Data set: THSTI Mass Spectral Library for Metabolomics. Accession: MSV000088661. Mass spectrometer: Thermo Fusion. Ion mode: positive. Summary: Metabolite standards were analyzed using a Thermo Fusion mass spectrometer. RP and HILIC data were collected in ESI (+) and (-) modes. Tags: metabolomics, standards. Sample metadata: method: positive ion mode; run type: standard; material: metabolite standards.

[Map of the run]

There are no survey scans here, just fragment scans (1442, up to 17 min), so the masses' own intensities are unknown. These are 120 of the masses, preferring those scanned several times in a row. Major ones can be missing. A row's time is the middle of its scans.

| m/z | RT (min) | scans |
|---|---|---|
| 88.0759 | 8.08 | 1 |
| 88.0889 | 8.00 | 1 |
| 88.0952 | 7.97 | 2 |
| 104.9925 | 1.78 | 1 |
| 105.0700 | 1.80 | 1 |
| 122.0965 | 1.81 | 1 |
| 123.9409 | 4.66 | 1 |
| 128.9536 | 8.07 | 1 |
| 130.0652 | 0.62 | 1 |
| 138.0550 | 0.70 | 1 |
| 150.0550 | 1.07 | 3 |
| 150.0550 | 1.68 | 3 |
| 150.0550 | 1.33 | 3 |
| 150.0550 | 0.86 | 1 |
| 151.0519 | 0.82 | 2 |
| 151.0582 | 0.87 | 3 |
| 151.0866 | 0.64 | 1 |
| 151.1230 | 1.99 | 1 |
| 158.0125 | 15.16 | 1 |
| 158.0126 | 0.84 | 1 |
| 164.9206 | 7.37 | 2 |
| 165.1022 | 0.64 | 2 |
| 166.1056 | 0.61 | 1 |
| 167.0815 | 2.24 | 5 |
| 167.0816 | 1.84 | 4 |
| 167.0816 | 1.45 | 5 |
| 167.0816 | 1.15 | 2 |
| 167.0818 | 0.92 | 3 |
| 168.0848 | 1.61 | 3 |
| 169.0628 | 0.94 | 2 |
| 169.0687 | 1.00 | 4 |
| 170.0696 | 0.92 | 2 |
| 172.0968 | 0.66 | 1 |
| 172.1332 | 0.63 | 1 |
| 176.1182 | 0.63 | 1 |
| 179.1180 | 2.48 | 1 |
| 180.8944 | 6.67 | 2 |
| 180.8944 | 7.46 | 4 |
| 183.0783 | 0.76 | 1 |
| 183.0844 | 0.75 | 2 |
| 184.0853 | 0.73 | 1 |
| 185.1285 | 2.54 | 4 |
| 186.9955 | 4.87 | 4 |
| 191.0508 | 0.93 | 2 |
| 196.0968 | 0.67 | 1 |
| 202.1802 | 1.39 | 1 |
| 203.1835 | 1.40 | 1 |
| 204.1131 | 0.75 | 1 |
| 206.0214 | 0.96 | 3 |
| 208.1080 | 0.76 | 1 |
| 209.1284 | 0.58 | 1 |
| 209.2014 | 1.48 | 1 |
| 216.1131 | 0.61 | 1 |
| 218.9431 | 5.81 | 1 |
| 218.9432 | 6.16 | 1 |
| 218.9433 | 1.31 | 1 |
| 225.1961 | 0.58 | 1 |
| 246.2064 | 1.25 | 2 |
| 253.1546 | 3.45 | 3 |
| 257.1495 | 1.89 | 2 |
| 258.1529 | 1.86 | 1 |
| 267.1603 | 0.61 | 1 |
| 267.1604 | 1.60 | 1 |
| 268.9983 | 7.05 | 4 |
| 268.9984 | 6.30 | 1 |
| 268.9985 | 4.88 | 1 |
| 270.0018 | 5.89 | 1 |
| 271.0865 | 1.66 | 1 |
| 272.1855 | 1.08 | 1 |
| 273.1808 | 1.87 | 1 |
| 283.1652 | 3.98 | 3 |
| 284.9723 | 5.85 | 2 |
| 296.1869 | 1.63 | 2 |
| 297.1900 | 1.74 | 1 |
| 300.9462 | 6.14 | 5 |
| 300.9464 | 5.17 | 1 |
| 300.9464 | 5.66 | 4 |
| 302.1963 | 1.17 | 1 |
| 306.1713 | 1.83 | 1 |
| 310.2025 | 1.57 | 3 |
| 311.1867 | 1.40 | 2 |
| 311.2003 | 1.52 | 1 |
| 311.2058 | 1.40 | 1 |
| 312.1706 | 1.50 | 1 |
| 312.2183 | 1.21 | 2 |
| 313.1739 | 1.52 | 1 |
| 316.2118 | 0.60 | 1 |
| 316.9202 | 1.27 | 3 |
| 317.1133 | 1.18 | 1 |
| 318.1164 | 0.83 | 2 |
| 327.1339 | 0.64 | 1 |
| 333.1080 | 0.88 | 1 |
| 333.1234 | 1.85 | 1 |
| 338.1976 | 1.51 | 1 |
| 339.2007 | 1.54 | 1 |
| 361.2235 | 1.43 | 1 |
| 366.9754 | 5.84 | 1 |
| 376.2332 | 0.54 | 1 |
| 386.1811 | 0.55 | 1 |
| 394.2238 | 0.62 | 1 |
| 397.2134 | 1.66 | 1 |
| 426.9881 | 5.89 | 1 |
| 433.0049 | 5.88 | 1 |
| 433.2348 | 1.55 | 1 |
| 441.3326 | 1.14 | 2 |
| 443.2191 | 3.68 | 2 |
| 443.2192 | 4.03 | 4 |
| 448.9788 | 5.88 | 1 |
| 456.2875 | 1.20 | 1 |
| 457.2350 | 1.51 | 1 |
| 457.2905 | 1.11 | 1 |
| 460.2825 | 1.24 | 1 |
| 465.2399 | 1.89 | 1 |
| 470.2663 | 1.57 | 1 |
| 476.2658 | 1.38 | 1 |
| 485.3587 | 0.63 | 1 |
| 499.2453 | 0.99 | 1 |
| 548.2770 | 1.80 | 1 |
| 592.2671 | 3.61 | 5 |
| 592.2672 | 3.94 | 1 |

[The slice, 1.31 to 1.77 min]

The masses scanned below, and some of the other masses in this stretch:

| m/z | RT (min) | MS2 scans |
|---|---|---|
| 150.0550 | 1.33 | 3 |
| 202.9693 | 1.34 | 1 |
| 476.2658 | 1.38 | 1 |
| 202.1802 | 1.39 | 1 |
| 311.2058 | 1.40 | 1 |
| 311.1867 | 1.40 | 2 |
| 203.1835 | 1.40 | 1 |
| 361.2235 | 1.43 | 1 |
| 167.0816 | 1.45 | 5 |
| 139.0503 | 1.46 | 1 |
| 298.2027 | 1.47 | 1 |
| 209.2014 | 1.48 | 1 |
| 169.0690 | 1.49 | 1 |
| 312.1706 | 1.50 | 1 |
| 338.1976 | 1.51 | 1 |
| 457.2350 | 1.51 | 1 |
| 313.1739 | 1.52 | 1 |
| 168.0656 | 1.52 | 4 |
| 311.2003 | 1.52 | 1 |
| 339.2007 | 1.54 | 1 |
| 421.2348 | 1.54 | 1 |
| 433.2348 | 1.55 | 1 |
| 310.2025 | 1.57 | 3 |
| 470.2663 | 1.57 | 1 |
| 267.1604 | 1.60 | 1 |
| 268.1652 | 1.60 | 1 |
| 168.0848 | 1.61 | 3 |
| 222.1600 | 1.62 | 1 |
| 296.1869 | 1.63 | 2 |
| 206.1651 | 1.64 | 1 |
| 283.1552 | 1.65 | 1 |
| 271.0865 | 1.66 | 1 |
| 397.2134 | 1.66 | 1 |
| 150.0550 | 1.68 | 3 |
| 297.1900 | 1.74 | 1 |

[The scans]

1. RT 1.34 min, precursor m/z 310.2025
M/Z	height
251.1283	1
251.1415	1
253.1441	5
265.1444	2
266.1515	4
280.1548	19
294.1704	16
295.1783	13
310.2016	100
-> Ion C18H24N5+, likely [M+H]+ of C18H23N5; structure open.
Assigned peaks: 251.1283: C15H15N4+ (loss of C3H9N) | 253.1441: C15H17N4+ (loss of C3H7N) | 265.1444: C16H17N4+ (loss of C2H7N) | 280.1548: C16H18N5+ (loss of C2H6) | 295.1783: C17H21N5+• | 310.2016: precursor

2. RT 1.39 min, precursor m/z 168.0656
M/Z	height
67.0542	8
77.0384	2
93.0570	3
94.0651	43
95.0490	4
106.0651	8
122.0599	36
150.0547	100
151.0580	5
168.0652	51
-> The ion is C8H10NO3+. Likely class: Pyridines and derivatives.
Assigned peaks: 67.0542: C5H7+ (loss of C3H3NO3) | 94.0651: C6H8N+ (loss of C2H2O3) | 106.0651: C7H8N+ (loss of CH2O3) | 122.0599: C7H8NO+ (loss of CH2O2) | 150.0547: C8H8NO2+ (loss of H2O) | 168.0652: precursor

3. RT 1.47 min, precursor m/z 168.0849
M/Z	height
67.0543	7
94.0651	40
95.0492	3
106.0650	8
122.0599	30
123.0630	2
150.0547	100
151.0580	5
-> Ion C8H11N2O2+, likely [M+H]+ of C8H10N2O2; structure open. What was isolated is the M+1 isotope of that ion.

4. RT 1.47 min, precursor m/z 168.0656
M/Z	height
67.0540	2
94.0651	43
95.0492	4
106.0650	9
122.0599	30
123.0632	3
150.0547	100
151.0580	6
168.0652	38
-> The ion is C8H10NO3+. Likely class: Pyridines and derivatives.
Assigned peaks: 94.0651: C6H8N+ (loss of C2H2O3) | 106.0650: C7H8N+ (loss of CH2O3) | 122.0599: C7H8NO+ (loss of CH2O2) | 150.0547: C8H8NO2+ (loss of H2O) | 168.0652: precursor

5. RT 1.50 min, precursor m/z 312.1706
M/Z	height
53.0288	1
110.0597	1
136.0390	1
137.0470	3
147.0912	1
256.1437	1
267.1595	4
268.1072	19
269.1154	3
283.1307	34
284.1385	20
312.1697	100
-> Best ion formula, uncertain: C18H22N3O2+.
Assigned peaks: 256.1437: C15H18N3O+ (loss of C3H4O) | 268.1072: C15H14N3O2+ (loss of C3H8) | 283.1307: C16H17N3O2+• | 284.1385: C16H18N3O2+ (loss of C2H4) | 312.1697: precursor

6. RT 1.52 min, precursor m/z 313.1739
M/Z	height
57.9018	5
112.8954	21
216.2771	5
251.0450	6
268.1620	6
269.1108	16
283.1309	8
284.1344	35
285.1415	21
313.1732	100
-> Best ion formula, uncertain: C18H22N3O2+. What was isolated is the M+1 isotope of that ion.

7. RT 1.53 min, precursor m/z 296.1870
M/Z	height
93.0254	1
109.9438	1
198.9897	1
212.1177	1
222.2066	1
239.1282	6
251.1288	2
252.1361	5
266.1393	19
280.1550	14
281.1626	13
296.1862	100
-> Best ion formula, uncertain: C17H22N5+.
Assigned peaks: 212.1177: C13H14N3+ (loss of C4H8N2) | 251.1288: C15H15N4+ (loss of C2H7N) | 266.1393: C15H16N5+ (loss of C2H6) | 280.1550: C16H18N5+ (loss of CH4) | 296.1862: precursor

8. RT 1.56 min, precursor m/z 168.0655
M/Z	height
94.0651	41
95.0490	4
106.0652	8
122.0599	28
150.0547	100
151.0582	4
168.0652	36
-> Ion C8H10NO3+, likely [M+H]+ of C8H9NO3; structure open. Likely class: Pyridines and derivatives.
Assigned peaks: 94.0651: C6H8N+ (loss of C2H2O3) | 106.0652: C7H8N+ (loss of CH2O3) | 122.0599: C7H8NO+ (loss of CH2O2) | 150.0547: C8H8NO2+ (loss of H2O) | 168.0652: precursor
Candidates for C8H9NO3 [M+H]+, with the chance of each: Pyridoxal, Cc1ncc(CO)c(C=O)c1O 15% | none of these 85%

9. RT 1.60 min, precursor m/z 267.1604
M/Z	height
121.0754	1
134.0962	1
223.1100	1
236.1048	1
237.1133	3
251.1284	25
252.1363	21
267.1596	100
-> The ion is C16H19N4+.
Assigned peaks: 237.1133: C14H13N4+ (loss of C2H6) | 251.1284: C15H15N4+ (loss of CH4) | 252.1363: C15H16N4+• | 267.1596: precursor

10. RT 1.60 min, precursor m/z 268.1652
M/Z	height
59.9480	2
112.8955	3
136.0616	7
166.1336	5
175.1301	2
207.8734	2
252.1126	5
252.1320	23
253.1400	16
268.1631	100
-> By mass alone: 166.1336 C9H16N3+.

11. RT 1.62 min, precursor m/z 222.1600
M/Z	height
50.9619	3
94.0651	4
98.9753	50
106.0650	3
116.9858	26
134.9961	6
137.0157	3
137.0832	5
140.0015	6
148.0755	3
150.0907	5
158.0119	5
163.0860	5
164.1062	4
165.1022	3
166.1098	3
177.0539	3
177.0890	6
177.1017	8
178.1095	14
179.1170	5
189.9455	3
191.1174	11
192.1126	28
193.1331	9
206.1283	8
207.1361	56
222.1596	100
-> Ion C12H20N3O+, likely [M+H]+ of C12H19N3O; structure open.
Assigned peaks: 94.0651: C6H8N+ (loss of C6H12N2O) | 106.0650: C7H8N+ (loss of C5H12N2O) | 148.0755: C9H10NO+ (loss of C3H10N2) | 150.0907: C9H12NO+ (loss of C3H8N2) | 163.0860: C9H11N2O+ (loss of C3H9N) | 164.1062: C10H14NO+ (loss of C2H6N2) | 165.1022: C9H13N2O+ (loss of C3H7N) | 177.1017: C10H13N2O+ (loss of C2H7N) | 178.1095: C10H14N2O+• | 179.1170: C10H15N2O+ (loss of C2H5N) | 191.1174: C11H15N2O+ (loss of CH5N) | 192.1126: C10H14N3O+ (loss of C2H6) | 193.1331: C11H17N2O+ (loss of CH3N) | 206.1283: C11H16N3O+ (loss of CH4) | 207.1361: C11H17N3O+• | 222.1596: precursor

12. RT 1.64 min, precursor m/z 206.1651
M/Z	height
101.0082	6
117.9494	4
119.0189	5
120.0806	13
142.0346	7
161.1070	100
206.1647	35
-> Ion C12H20N3+, likely [M+H]+ of C12H19N3; structure open.
Assigned peaks: 120.0806: C8H10N+ (loss of C4H10N2) | 161.1070: C10H13N2+ (loss of C2H7N) | 206.1647: precursor

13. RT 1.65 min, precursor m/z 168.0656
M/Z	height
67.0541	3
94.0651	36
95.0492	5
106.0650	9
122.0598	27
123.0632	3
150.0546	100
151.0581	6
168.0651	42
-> Ion C8H10NO3+, likely [M+H]+ of C8H9NO3; structure open. Likely class: Pyridines and derivatives.
Assigned peaks: 94.0651: C6H8N+ (loss of C2H2O3) | 95.0492: C6H7O+ (loss of C2H3NO2) | 106.0650: C7H8N+ (loss of CH2O3) | 122.0598: C7H8NO+ (loss of CH2O2) | 150.0546: C8H8NO2+ (loss of H2O) | 168.0651: precursor
Candidates for C8H9NO3 [M+H]+, with the chance of each: Pyridoxal, Cc1ncc(CO)c(C=O)c1O 15% | none of these 85%

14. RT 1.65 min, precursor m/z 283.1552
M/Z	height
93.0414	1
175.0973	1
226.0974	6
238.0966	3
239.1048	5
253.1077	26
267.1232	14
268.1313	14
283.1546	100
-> Best ion formula, uncertain: C16H19N4O+.
Assigned peaks: 175.0973: C9H11N4+ (loss of C7H8O) | 226.0974: C13H12N3O+ (loss of C3H7N) | 238.0966: C14H12N3O+ (loss of C2H7N) | 239.1048: C14H13N3O+• | 253.1077: C14H13N4O+ (loss of C2H6) | 268.1313: C15H16N4O+• | 283.1546: precursor

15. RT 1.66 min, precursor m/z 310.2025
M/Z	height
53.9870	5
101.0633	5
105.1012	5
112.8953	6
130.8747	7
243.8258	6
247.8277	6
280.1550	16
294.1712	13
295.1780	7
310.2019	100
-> The ion is C18H24N5+. This scan alone may not settle the call.

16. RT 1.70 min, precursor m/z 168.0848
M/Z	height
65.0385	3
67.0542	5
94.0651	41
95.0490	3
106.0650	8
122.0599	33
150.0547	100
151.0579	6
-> Ion C8H11N2O2+, likely [M+H]+ of C8H10N2O2; structure open. What was isolated is the M+1 isotope of that ion.

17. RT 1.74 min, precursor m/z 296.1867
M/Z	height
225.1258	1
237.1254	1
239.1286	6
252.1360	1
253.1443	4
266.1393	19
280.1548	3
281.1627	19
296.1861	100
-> Best ion formula, uncertain: C17H22N5+.
Assigned peaks: 239.1286: C14H15N4+ (loss of C3H7N) | 253.1443: C15H17N4+ (loss of C2H5N) | 266.1393: C15H16N5+ (loss of C2H6) | 280.1548: C16H18N5+ (loss of CH4) | 281.1627: C16H19N5+• | 296.1861: precursor

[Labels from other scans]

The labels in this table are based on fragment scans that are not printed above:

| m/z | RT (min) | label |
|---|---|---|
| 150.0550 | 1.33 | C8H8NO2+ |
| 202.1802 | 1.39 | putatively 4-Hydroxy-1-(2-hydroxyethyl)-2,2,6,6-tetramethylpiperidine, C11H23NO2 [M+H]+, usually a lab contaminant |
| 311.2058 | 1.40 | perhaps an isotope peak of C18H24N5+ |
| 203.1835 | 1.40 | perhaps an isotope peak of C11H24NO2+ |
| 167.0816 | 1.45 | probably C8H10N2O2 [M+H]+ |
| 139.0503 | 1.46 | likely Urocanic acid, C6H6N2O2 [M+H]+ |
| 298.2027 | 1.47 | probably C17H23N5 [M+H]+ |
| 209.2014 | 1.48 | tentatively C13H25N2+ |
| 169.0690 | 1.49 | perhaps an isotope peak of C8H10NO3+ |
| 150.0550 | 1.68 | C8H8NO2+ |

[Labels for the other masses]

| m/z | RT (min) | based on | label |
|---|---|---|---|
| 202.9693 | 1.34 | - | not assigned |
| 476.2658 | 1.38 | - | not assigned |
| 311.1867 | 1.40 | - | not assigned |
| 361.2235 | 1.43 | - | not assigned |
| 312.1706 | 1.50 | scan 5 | tentatively C18H22N3O2+ |
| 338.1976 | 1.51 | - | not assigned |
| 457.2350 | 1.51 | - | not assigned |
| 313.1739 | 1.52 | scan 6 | perhaps an isotope peak of C18H22N3O2+ |
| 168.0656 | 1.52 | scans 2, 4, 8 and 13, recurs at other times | probably C8H9NO3 [M+H]+ (perhaps background, or a peak's tail) |
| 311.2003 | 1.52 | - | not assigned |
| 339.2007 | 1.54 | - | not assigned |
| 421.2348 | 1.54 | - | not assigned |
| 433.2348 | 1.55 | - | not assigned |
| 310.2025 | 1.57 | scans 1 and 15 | probably C18H23N5 [M+H]+ |
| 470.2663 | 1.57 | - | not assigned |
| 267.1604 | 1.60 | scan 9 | C16H19N4+ |
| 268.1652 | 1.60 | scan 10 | not assigned |
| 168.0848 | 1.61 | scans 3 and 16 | perhaps an isotope peak of C8H11N2O2+ |
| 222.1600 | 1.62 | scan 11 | probably C12H19N3O [M+H]+ |
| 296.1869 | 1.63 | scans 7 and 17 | tentatively C17H22N5+ |
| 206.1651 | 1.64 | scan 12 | probably C12H19N3 [M+H]+ |
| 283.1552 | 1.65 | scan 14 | tentatively C16H19N4O+ |
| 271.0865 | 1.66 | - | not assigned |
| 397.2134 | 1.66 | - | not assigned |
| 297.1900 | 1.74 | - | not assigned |